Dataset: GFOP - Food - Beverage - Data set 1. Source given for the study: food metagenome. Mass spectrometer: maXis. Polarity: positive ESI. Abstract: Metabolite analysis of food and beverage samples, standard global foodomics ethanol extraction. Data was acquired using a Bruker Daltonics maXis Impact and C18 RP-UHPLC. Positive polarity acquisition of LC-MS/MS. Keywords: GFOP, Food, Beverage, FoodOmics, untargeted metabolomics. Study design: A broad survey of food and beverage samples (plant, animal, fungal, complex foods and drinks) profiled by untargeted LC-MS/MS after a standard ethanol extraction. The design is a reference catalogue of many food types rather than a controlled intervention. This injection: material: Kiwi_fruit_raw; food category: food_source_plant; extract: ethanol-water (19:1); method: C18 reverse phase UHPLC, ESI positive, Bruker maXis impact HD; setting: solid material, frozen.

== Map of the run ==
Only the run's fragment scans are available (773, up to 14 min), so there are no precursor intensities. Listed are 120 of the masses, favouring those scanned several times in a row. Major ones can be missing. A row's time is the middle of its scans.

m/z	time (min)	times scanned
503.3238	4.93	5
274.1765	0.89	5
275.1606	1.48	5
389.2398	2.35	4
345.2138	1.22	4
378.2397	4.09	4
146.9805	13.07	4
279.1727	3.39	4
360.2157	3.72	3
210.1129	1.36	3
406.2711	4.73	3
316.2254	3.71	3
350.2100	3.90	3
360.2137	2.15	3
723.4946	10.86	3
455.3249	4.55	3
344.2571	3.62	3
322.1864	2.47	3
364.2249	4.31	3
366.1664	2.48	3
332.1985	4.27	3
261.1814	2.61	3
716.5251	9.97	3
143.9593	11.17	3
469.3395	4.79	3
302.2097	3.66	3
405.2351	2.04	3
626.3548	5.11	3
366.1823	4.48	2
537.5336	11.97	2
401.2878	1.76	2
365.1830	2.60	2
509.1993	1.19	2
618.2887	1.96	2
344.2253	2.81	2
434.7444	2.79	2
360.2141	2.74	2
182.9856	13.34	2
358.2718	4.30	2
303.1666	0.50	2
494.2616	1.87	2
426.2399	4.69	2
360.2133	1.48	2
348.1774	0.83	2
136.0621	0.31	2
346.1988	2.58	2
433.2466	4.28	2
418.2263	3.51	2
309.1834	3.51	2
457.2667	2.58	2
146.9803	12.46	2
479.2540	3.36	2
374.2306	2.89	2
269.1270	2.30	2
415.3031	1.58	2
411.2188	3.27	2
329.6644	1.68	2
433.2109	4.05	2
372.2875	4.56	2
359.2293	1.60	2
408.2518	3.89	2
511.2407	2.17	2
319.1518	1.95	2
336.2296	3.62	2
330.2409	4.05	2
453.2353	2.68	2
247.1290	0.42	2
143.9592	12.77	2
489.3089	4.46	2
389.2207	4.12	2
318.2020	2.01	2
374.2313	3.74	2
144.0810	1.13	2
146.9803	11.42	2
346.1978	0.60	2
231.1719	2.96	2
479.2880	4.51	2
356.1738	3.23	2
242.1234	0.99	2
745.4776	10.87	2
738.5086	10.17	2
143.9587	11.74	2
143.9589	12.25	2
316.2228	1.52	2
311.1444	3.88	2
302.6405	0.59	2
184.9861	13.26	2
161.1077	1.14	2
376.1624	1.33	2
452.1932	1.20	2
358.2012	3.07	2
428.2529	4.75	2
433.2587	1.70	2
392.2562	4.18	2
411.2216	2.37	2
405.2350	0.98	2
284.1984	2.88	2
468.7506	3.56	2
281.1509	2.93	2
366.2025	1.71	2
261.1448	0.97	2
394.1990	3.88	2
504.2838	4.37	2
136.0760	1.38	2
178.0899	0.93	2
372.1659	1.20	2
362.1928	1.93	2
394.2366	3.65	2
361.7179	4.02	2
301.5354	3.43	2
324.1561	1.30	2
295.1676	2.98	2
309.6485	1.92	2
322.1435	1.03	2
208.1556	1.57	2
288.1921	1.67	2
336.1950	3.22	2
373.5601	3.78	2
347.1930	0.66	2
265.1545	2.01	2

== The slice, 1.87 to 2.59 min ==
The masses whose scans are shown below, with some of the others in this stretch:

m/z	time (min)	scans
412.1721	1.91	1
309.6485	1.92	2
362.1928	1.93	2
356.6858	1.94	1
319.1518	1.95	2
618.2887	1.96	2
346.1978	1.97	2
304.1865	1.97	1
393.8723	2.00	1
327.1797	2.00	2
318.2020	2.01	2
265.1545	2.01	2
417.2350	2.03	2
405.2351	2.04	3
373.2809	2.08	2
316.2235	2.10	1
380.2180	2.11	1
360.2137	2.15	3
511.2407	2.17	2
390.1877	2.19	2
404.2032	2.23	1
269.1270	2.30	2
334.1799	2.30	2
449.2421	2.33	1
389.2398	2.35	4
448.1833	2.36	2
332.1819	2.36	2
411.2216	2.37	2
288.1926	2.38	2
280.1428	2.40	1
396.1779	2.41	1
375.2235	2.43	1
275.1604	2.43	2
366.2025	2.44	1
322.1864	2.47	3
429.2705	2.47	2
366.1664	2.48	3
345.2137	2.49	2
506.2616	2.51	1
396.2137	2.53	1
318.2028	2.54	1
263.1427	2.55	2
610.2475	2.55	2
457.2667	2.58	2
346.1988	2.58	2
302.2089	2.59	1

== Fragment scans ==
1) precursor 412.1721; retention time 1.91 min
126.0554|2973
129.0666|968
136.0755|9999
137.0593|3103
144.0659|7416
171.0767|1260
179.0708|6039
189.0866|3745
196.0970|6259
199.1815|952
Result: Ion C18H26N3O8+, likely [M+H]+ of C18H25N3O8; structure open. Confidence 0.82.
Peaks: 196.0970 = C10H14NO3+; 189.0866 = C7H13N2O4+; 179.0708 = C10H11O3+; 171.0767 = C7H11N2O3+; 144.0659 = C6H10NO3+; 137.0593 = C8H9O2+; 129.0666 = C5H9N2O2+; 126.0554 = C6H8NO2+

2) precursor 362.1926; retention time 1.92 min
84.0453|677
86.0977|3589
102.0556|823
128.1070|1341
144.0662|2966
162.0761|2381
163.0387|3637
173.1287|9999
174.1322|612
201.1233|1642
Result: Ion C15H28N3O7+, likely [M+H]+ of C15H27N3O7; structure open. Confidence 0.95.
Peaks: 201.1233 = C9H17N2O3+; 173.1287 = C8H17N2O2+; 163.0387 = C9H7O3+; 162.0761 = C6H12NO4+; 144.0662 = C6H10NO3+; 128.1070 = C7H14NO+; 102.0556 = C4H8NO2+; 86.0977 = C5H12N+; 84.0453 = C4H6NO+

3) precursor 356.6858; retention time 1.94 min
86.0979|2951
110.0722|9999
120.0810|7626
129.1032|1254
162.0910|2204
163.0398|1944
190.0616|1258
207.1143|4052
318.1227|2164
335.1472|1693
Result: No confident formula. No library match.

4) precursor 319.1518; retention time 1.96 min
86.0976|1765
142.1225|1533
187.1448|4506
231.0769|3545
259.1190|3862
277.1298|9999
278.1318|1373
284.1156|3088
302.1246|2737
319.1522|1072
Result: Ion formula probably C14H19N6O3+. A better scan would help confirm this. Confidence 0.74.
Peaks: 319.1522 = C14H19N6O3+ (precursor); 302.1246 = C14H16N5O3+; 284.1156 = C14H14N5O2+; 277.1298 = C13H17N4O3+; 259.1190 = C13H15N4O2+; 231.0769 = C12H11N2O3+; 142.1225 = C8H16NO+; 86.0976 = C5H12N+

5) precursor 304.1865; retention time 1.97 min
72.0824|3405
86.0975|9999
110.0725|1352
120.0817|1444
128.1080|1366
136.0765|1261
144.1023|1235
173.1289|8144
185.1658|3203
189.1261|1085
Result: Ion formula probably C13H26N3O5+. Another ion of the same compound would help confirm this. Confidence 0.64.
Peaks: 189.1261 = C11H15N3+•; 185.1658 = C10H21N2O+; 173.1289 = C8H17N2O2+; 144.1023 = C7H14NO2+; 128.1080 = C7H14NO+; 110.0725 = C5H8N3+; 86.0975 = C5H12N+

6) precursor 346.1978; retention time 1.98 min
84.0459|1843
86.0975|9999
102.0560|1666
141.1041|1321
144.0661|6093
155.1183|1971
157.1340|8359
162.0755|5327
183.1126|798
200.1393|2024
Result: Ion C15H28N3O6+, likely [M+H]+ of C15H27N3O6; structure open. Confidence 0.96.
Peaks: 200.1393 = C9H18N3O2+; 183.1126 = C9H15N2O2+; 157.1340 = C8H17N2O+; 155.1183 = C8H15N2O+; 144.0661 = C6H10NO3+; 102.0560 = C4H8NO2+; 86.0975 = C5H12N+

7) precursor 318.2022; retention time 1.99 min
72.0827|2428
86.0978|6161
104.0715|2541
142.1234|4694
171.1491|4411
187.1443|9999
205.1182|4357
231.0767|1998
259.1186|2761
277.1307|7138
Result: Ion formula probably C14H28N3O5+. Confidence 0.58.
Peaks: 205.1182 = C8H17N2O4+; 187.1443 = C9H19N2O2+; 171.1491 = C9H19N2O+; 142.1234 = C8H16NO+; 104.0715 = C4H10NO2+

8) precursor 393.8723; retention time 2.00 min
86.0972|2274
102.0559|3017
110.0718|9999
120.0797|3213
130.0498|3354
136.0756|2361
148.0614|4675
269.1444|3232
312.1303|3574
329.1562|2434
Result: Small ions: 130.0498 C5H8NO3+, 102.0559 C4H8NO2+, 86.0972 C5H12N+. No confident formula. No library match.

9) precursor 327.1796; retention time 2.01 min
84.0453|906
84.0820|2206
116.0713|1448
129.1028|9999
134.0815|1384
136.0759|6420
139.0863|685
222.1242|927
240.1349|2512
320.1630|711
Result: Small ions: 134.0815 C5H12NO3+, 116.0713 C5H10NO2+, 84.0820 C5H10N+, 84.0453 C4H6NO+. No confident formula. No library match.

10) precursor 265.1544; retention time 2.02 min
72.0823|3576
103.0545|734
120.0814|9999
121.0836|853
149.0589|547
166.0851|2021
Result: Ion C14H21N2O3+, likely [M+H]+ of C14H20N2O3; structure open. Confidence 0.97. Class: Carboxylic acids and derivatives.
Ranked candidates for C14H20N2O3 [M+H]+: 10% Valylphenylalanine, CC(C)C(N)C(=O)NC(Cc1ccccc1)C(=O)O; 90% none of these
Peaks: 103.0545 = C8H7+

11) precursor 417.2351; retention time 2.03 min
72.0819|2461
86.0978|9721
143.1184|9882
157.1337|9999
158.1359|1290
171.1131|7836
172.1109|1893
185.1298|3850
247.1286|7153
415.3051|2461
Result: Ion C18H33N4O7+, likely [M+H]+ of C18H32N4O7; structure open. Confidence 0.91. Class: Polypeptides.
Peaks: 247.1286 = C10H19N2O5+; 185.1298 = C9H17N2O2+; 171.1131 = C8H15N2O2+; 157.1337 = C8H17N2O+; 143.1184 = C7H15N2O+; 72.0819 = C4H10N+

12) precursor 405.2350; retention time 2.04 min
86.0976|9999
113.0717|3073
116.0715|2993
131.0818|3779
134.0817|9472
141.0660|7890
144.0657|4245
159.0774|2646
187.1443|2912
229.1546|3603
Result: Ion C17H33N4O7+, likely [M+H]+ of C17H32N4O7; structure open. Confidence 0.99. Class: Polypeptides.
Peaks: 229.1546 = C11H21N2O3+; 187.1443 = C9H19N2O2+; 159.0774 = C6H11N2O3+; 144.0657 = C6H10NO3+; 141.0660 = C6H9N2O2+; 134.0817 = C5H12NO3+; 131.0818 = C5H11N2O2+; 116.0715 = C5H10NO2+; 113.0717 = C5H9N2O+; 86.0976 = C5H12N+

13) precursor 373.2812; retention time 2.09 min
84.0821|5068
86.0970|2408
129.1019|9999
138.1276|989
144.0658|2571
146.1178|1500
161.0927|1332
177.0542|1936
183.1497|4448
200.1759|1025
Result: [M+H]+ of C18H36N4O4; a weak lead is Lys-Ile-Leu, CCC(C)C(NC(=O)C(N)CCCCN)C(=O)NC(CC(C)C)C(=O)O or something close to it. Confidence 0.51. Class: Polypeptides.
Peaks: 200.1759 = C10H22N3O+; 183.1497 = C10H19N2O+; 161.0927 = C6H13N2O3+; 146.1178 = C7H16NO2+; 144.0658 = C6H10NO3+; 138.1276 = C9H16N+; 86.0970 = C5H12N+

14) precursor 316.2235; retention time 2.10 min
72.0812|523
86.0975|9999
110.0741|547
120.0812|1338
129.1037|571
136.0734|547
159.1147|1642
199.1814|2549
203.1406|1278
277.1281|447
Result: Ion C15H30N3O4+, likely [M+H]+ of C15H29N3O4; structure open. Confidence 0.97.
Ranked candidates for C15H29N3O4 [M+H]+: 6% Leu-Leu-Ala, CC(C)CC(N)C(=O)NC(CC(C)C)C(=O)NC(C)C(=O)O; 5% Leu-Ala-Leu, CC(C)CC(N)C(=O)NC(C)C(=O)NC(CC(C)C)C(=O)O; 4% Leu-Ile-Ala, CCC(C)C(NC(=O)C(N)CC(C)C)C(=O)NC(C)C(=O)O; 85% none of these
Peaks: 203.1406 = C9H19N2O3+; 199.1814 = C11H23N2O+; 86.0975 = C5H12N+; 72.0812 = C4H10N+

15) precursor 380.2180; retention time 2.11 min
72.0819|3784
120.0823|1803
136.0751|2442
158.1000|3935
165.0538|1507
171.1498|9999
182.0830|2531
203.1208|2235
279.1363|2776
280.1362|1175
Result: Small ions: 72.0819 C4H10N+. No confident formula. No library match.

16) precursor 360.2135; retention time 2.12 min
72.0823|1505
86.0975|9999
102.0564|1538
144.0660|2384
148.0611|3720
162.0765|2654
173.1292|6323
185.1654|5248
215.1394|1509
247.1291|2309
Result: Ion C16H30N3O6+, likely [M+H]+ of C16H29N3O6; structure open. Confidence 0.99.
Ranked candidates for C16H29N3O6 [M+H]+: 8% Ile-Val-Glu, CCC(C)C(N)C(=O)NC(C(=O)NC(CCC(=O)O)C(=O)O)C(C)C; 7% Leu-Val-Glu, CC(C)CC(N)C(=O)NC(C(=O)NC(CCC(=O)O)C(=O)O)C(C)C; 85% none of these
Peaks: 247.1291 = C10H19N2O5+; 215.1394 = C10H19N2O3+; 185.1654 = C10H21N2O+; 173.1292 = C8H17N2O2+; 162.0765 = C6H12NO4+; 148.0611 = C5H10NO4+; 144.0660 = C6H10NO3+; 86.0975 = C5H12N+

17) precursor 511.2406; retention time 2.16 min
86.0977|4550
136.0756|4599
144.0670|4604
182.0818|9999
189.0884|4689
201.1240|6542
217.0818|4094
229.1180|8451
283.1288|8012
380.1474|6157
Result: Ion C23H35N4O9+, likely [M+H]+ of C23H34N4O9; structure open. Confidence 0.96. Class: Polypeptides.
Peaks: 380.1474 = C17H22N3O7+; 283.1288 = C13H19N2O5+; 229.1180 = C10H17N2O4+; 217.0818 = C8H13N2O5+; 201.1240 = C9H17N2O3+; 189.0884 = C7H13N2O4+; 182.0818 = C9H12NO3+; 144.0670 = C6H10NO3+; 86.0977 = C5H12N+

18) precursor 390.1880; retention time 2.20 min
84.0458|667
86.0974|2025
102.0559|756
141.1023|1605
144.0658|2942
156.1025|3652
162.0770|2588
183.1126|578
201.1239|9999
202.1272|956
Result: Ion C16H28N3O8+, likely [M+H]+ of C16H27N3O8; structure open. Confidence 0.96. Class: Polypeptides.
Peaks: 201.1239 = C9H17N2O3+; 183.1126 = C9H15N2O2+; 162.0770 = C6H12NO4+; 156.1025 = C8H14NO2+; 144.0658 = C6H10NO3+; 141.1023 = C7H13N2O+; 102.0559 = C4H8NO2+; 86.0974 = C5H12N+

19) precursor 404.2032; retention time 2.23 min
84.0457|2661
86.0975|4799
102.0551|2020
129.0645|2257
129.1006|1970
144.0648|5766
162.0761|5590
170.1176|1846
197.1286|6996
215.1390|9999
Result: Ion C17H30N3O8+, likely [M+H]+ of C17H29N3O8; structure open. Confidence 0.96.
Peaks: 215.1390 = C10H19N2O3+; 197.1286 = C10H17N2O2+; 170.1176 = C9H16NO2+; 162.0761 = C6H12NO4+; 102.0551 = C4H8NO2+; 86.0975 = C5H12N+

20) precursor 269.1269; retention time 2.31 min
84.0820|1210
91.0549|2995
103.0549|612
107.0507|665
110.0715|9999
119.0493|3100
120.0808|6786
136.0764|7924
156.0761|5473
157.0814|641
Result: Small ions: 110.0715 C5H8N3+, 103.0549 C8H7+, 91.0549 C7H7+, 84.0820 C5H10N+. No confident formula. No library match.

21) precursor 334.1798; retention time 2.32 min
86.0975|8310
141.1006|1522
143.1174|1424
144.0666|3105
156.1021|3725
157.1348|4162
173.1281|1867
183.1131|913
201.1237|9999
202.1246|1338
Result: Ion C14H28N3O4S+, likely [M+H]+ of C14H27N3O4S; structure open. Confidence 0.93.
Ranked candidates for C14H27N3O4S [M+H]+: 10% Ala-Ile-Met, CCC(C)C(NC(=O)C(C)N)C(=O)NC(CCSC)C(=O)O; 4% Ile-Ala-Met, CCC(C)C(N)C(=O)NC(C)C(=O)NC(CCSC)C(=O)O; 86% none of these
Peaks: 201.1237 = C9H17N2O3+; 183.1131 = C9H15N2O2+; 173.1281 = C8H17N2O2+; 157.1348 = C8H17N2O+; 156.1021 = C8H14NO2+; 144.0666 = C6H10NO3+; 86.0975 = C5H12N+

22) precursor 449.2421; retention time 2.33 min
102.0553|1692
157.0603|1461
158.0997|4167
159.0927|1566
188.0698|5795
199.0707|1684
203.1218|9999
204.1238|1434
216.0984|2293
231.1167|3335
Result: Small ions: 102.0553 C4H8NO2+. No confident formula. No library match.

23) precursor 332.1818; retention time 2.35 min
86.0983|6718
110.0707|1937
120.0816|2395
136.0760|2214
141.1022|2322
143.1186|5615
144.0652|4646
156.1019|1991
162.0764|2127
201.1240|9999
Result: Ion C14H26N3O6+, likely [M+H]+ of C14H25N3O6; structure open. Confidence 0.95.
Peaks: 201.1240 = C9H17N2O3+; 162.0764 = C6H12NO4+; 156.1019 = C8H14NO2+; 144.0652 = C6H10NO3+; 143.1186 = C7H15N2O+; 141.1022 = C7H13N2O+; 110.0707 = C5H8N3+

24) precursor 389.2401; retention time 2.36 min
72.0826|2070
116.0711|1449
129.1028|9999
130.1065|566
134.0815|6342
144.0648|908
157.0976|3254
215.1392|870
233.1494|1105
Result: Ion C17H33N4O6+, likely [M+H]+ of C17H32N4O6; structure open. Confidence 0.97.
Peaks: 233.1494 = C10H21N2O4+; 215.1392 = C10H19N2O3+; 157.0976 = C7H13N2O2+; 134.0815 = C5H12NO3+; 116.0711 = C5H10NO2+

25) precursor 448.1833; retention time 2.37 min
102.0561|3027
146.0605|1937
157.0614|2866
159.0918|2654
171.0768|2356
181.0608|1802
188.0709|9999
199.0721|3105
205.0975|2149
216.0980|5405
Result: Ion C20H26N5O7+, likely [M+H]+ of C20H25N5O7; structure open. Confidence 0.99.
Ranked candidates for C20H25N5O7 [M+H]+: 50% NC(=O)CC(N)C(=O)NC(CCC(=O)O)C(=O)NC(Cc1c[nH]c2ccccc12)C(=O)O; 50% none of these
Peaks: 216.0980 = C8H14N3O4+; 205.0975 = C11H13N2O2+; 199.0721 = C8H11N2O4+; 188.0709 = C11H10NO2+; 181.0608 = C8H9N2O3+; 171.0768 = C7H11N2O3+; 159.0918 = C10H11N2+; 157.0614 = C6H9N2O3+; 146.0605 = C9H8NO+; 102.0561 = C4H8NO2+

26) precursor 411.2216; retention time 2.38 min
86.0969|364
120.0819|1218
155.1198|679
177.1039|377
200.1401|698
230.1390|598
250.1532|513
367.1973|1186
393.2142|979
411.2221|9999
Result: Elutes with scan 24, and together they fit one molecule, C17H32N4O6, as [M+H]+ there and [M+Na]+ here. The ion is then C17H32N4NaO6+.
Peaks: 411.2221 = C17H32N4NaO6+ (precursor); 393.2142 = C17H30N4NaO5+; 250.1532 = C11H21N3NaO2+; 230.1390 = C11H20NO4+; 200.1401 = C9H18N3O2+; 177.1039 = C10H13N2O+; 86.0969 = C5H12N+

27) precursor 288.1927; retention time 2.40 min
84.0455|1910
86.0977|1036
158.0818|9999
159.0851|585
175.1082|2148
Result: Ion C13H26N3O4+, likely [M+H]+ of C13H25N3O4; structure open. Confidence 0.97. Class: Carboxylic acids and derivatives.
Peaks: 175.1082 = C7H15N2O3+; 158.0818 = C7H12NO3+; 86.0977 = C5H12N+; 84.0455 = C4H6NO+

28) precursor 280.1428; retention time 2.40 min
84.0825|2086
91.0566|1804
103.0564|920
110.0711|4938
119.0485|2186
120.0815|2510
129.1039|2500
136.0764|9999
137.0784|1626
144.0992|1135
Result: Small ions: 110.0711 C5H8N3+. No confident formula. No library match.

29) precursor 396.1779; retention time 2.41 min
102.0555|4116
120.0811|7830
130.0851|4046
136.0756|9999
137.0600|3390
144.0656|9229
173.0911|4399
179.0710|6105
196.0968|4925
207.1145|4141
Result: Ion formula probably C18H26N3O7+. Confidence 0.57.
Peaks: 207.1145 = C11H15N2O2+; 196.0968 = C10H14NO3+; 179.0710 = C10H11O3+; 144.0656 = C6H10NO3+; 137.0600 = C8H9O2+; 102.0555 = C4H8NO2+

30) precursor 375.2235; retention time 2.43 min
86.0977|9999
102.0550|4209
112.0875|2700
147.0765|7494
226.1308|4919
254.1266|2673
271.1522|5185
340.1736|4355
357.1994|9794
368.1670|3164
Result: Small ions: 147.0765 C5H11N2O3+, 102.0550 C4H8NO2+, 86.0977 C5H12N+. No confident formula. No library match.

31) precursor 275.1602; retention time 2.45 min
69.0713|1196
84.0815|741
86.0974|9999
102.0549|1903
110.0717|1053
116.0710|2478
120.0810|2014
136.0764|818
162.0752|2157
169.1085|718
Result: Ion C12H23N2O5+, likely [M+H]+ of C12H22N2O5; structure open. Confidence 0.80. Class: Carboxylic acids and derivatives.
Peaks: 116.0710 = C5H10NO2+; 102.0549 = C4H8NO2+; 86.0974 = C5H12N+; 84.0815 = C5H10N+

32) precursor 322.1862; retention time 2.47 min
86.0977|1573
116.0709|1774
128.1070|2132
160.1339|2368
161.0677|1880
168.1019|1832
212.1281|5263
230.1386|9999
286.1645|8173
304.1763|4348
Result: Ion C14H28NO7+, likely [M+H]+ of C14H27NO7; structure open. Confidence 0.98. Class: Carboxylic acids and derivatives.
Ranked candidates for C14H27NO7 [M+H]+: 10% CCOC(=O)C(CC(C)C)NCC(=O)C(O)C(O)C(O)CO (in silico); 90% none of these
Peaks: 304.1763 = C14H26NO6+; 286.1645 = C14H24NO5+; 230.1386 = C11H20NO4+; 212.1281 = C11H18NO3+; 168.1019 = C9H14NO2+; 160.1339 = C8H18NO2+; 128.1070 = C7H14NO+; 116.0709 = C5H10NO2+; 86.0977 = C5H12N+

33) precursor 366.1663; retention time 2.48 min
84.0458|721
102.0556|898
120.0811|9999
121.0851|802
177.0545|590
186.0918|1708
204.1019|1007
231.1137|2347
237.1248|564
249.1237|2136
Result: [M+H]+ of C17H23N3O6; a weak lead is Glu-Phe-Ala, CC(NC(=O)C(Cc1ccccc1)NC(=O)C(N)CCC(=O)O)C(=O)O or something close to it. Confidence 0.51.
Peaks: 249.1237 = C13H17N2O3+; 237.1248 = C12H17N2O3+; 231.1137 = C13H15N2O2+; 204.1019 = C12H14NO2+; 186.0918 = C12H12NO+; 177.0545 = C10H9O3+; 102.0556 = C4H8NO2+

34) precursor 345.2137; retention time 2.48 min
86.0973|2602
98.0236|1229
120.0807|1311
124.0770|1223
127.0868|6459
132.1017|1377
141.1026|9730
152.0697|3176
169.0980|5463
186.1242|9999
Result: Ion C15H29N4O5+, likely [M+H]+ of C15H28N4O5; structure open. Confidence 0.99.
Ranked candidates for C15H28N4O5 [M+H]+: 19% Asn-Val-Leu, CC(C)CC(NC(=O)C(NC(=O)C(N)CC(N)=O)C(C)C)C(=O)O; 5% Asn-Val-Ile, CCC(C)C(NC(=O)C(NC(=O)C(N)CC(N)=O)C(C)C)C(=O)O; 76% none of these
Peaks: 186.1242 = C8H16N3O2+; 169.0980 = C8H13N2O2+; 152.0697 = C6H8N4O+•; 141.1026 = C7H13N2O+; 132.1017 = C6H14NO2+; 127.0868 = C6H11N2O+; 124.0770 = C7H10NO+; 98.0236 = C4H4NO2+; 86.0973 = C5H12N+

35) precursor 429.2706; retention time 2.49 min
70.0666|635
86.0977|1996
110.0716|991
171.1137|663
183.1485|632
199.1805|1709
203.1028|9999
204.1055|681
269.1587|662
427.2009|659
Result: Ion C20H37N4O6+, likely [M+H]+ of C20H36N4O6; structure open. Confidence 0.94. Class: Polypeptides.
Peaks: 203.1028 = C8H15N2O4+; 199.1805 = C11H23N2O+; 171.1137 = C8H15N2O2+; 110.0716 = C5H8N3+; 86.0977 = C5H12N+

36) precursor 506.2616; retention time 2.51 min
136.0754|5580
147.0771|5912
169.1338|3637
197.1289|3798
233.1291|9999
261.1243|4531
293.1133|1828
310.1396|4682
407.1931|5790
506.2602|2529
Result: Ion formula probably C24H36N5O7+. Confidence 0.83.
Peaks: 407.1931 = C19H27N4O6+; 310.1396 = C14H20N3O5+; 293.1133 = C14H17N2O5+; 261.1243 = C14H17N2O3+; 233.1291 = C13H17N2O2+; 197.1289 = C10H17N2O2+; 169.1338 = C9H17N2O+; 147.0771 = C5H11N2O3+

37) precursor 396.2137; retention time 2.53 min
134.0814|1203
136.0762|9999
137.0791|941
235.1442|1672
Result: Ion C19H30N3O6+, likely [M+H]+ of C19H29N3O6; structure open. Confidence 0.87. Class: Carboxylic acids and derivatives.
Peaks: 235.1442 = C13H19N2O2+; 134.0814 = C5H12NO3+

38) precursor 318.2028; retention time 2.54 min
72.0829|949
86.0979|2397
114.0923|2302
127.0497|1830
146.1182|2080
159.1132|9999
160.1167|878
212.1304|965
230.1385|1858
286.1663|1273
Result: Ion C14H28N3O5+, likely [M+H]+ of C14H27N3O5; structure open. Confidence 0.92. Class: Carboxylic acids and derivatives.
Ranked candidates for C14H27N3O5 [M+H]+: 13% Ser-Val-Leu, CC(C)CC(NC(=O)C(NC(=O)C(N)CO)C(C)C)C(=O)O; 7% Ser-Val-Ile, CCC(C)C(NC(=O)C(NC(=O)C(N)CO)C(C)C)C(=O)O; 80% none of these
Peaks: 230.1385 = C11H20NO4+; 159.1132 = C7H15N2O2+; 146.1182 = C7H16NO2+; 127.0497 = C5H7N2O2+; 114.0923 = C6H12NO+

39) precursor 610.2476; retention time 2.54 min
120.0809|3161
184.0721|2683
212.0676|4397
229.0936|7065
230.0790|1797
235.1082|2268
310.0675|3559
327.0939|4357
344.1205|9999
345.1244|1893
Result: No confident formula. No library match.

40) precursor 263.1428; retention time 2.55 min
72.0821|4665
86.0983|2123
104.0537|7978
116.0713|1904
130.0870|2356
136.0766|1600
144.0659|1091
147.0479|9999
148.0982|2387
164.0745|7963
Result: Ion C11H23N2O3S+, likely [M+H]+ of C11H22N2O3S; structure open. Confidence 0.92. Class: Carboxylic acids and derivatives.
Ranked candidates for C11H22N2O3S [M+H]+: 19% COC(=O)C(CCSC)NC(=O)C(N)C(C)C (in silico); 81% none of these
Peaks: 164.0745 = C6H14NO2S+; 148.0982 = C6H14NO3+; 147.0479 = C6H11O2S+; 144.0659 = C6H10NO3+; 130.0870 = C6H12NO2+; 116.0713 = C5H10NO2+; 104.0537 = C4H10NS+

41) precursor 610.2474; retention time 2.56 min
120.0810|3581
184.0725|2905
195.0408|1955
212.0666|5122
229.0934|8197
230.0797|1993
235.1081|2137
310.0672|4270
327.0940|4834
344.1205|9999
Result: No confident formula. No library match.

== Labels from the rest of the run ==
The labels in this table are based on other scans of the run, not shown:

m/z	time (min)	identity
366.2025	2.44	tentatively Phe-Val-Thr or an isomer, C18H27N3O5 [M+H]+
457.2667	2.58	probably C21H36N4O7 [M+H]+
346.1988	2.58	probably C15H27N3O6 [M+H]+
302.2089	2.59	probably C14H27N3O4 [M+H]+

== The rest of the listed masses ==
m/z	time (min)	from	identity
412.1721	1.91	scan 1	probably C18H25N3O8 [M+H]+
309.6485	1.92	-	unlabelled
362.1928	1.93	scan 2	probably C15H27N3O7 [M+H]+
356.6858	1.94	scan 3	unlabelled
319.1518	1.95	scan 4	tentatively C14H19N6O3+
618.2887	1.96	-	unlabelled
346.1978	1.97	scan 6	probably C15H27N3O6 [M+H]+
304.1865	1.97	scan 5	tentatively C13H26N3O5+
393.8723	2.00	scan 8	unlabelled
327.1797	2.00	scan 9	unlabelled
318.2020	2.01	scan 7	tentatively C14H28N3O5+
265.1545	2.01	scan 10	probably C14H20N2O3 [M+H]+
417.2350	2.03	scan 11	probably C18H32N4O7 [M+H]+
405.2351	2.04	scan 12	probably C17H32N4O7 [M+H]+
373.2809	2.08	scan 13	tentatively Lys-Ile-Leu or an isomer, C18H36N4O4 [M+H]+
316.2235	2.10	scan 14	probably C15H29N3O4 [M+H]+
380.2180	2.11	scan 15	unlabelled
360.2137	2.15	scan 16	probably C16H29N3O6 [M+H]+
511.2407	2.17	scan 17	probably C23H34N4O9 [M+H]+
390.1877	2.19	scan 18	probably C16H27N3O8 [M+H]+
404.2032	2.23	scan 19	probably C17H29N3O8 [M+H]+
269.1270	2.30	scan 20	unlabelled
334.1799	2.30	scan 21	probably C14H27N3O4S [M+H]+
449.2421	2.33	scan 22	unlabelled
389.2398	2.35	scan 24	probably C17H32N4O6 [M+H]+
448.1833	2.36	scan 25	probably C20H25N5O7 [M+H]+
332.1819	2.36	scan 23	probably C14H25N3O6 [M+H]+
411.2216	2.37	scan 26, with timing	probably [M+Na]+ of the molecule that gives 389.2398 (C17H32N4O6)
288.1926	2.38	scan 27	probably C13H25N3O4 [M+H]+
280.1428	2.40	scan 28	unlabelled
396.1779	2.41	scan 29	tentatively C18H26N3O7+
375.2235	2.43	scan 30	unlabelled
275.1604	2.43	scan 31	probably C12H22N2O5 [M+H]+
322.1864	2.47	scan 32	probably C14H27NO7 [M+H]+
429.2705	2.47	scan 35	probably C20H36N4O6 [M+H]+
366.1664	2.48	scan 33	tentatively Glu-Phe-Ala or an isomer, C17H23N3O6 [M+H]+
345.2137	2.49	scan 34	probably C15H28N4O5 [M+H]+
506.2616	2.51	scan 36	tentatively C24H36N5O7+
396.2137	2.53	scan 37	probably C19H29N3O6 [M+H]+
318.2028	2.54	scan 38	probably C14H27N3O5 [M+H]+
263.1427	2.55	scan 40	probably C11H22N2O3S [M+H]+
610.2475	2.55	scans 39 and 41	unlabelled

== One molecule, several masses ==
- At 2.35 min, 2 masses probably come from one molecule, C17H32N4O6: 389.2398 [M+H]+ and 411.2216 [M+Na]+.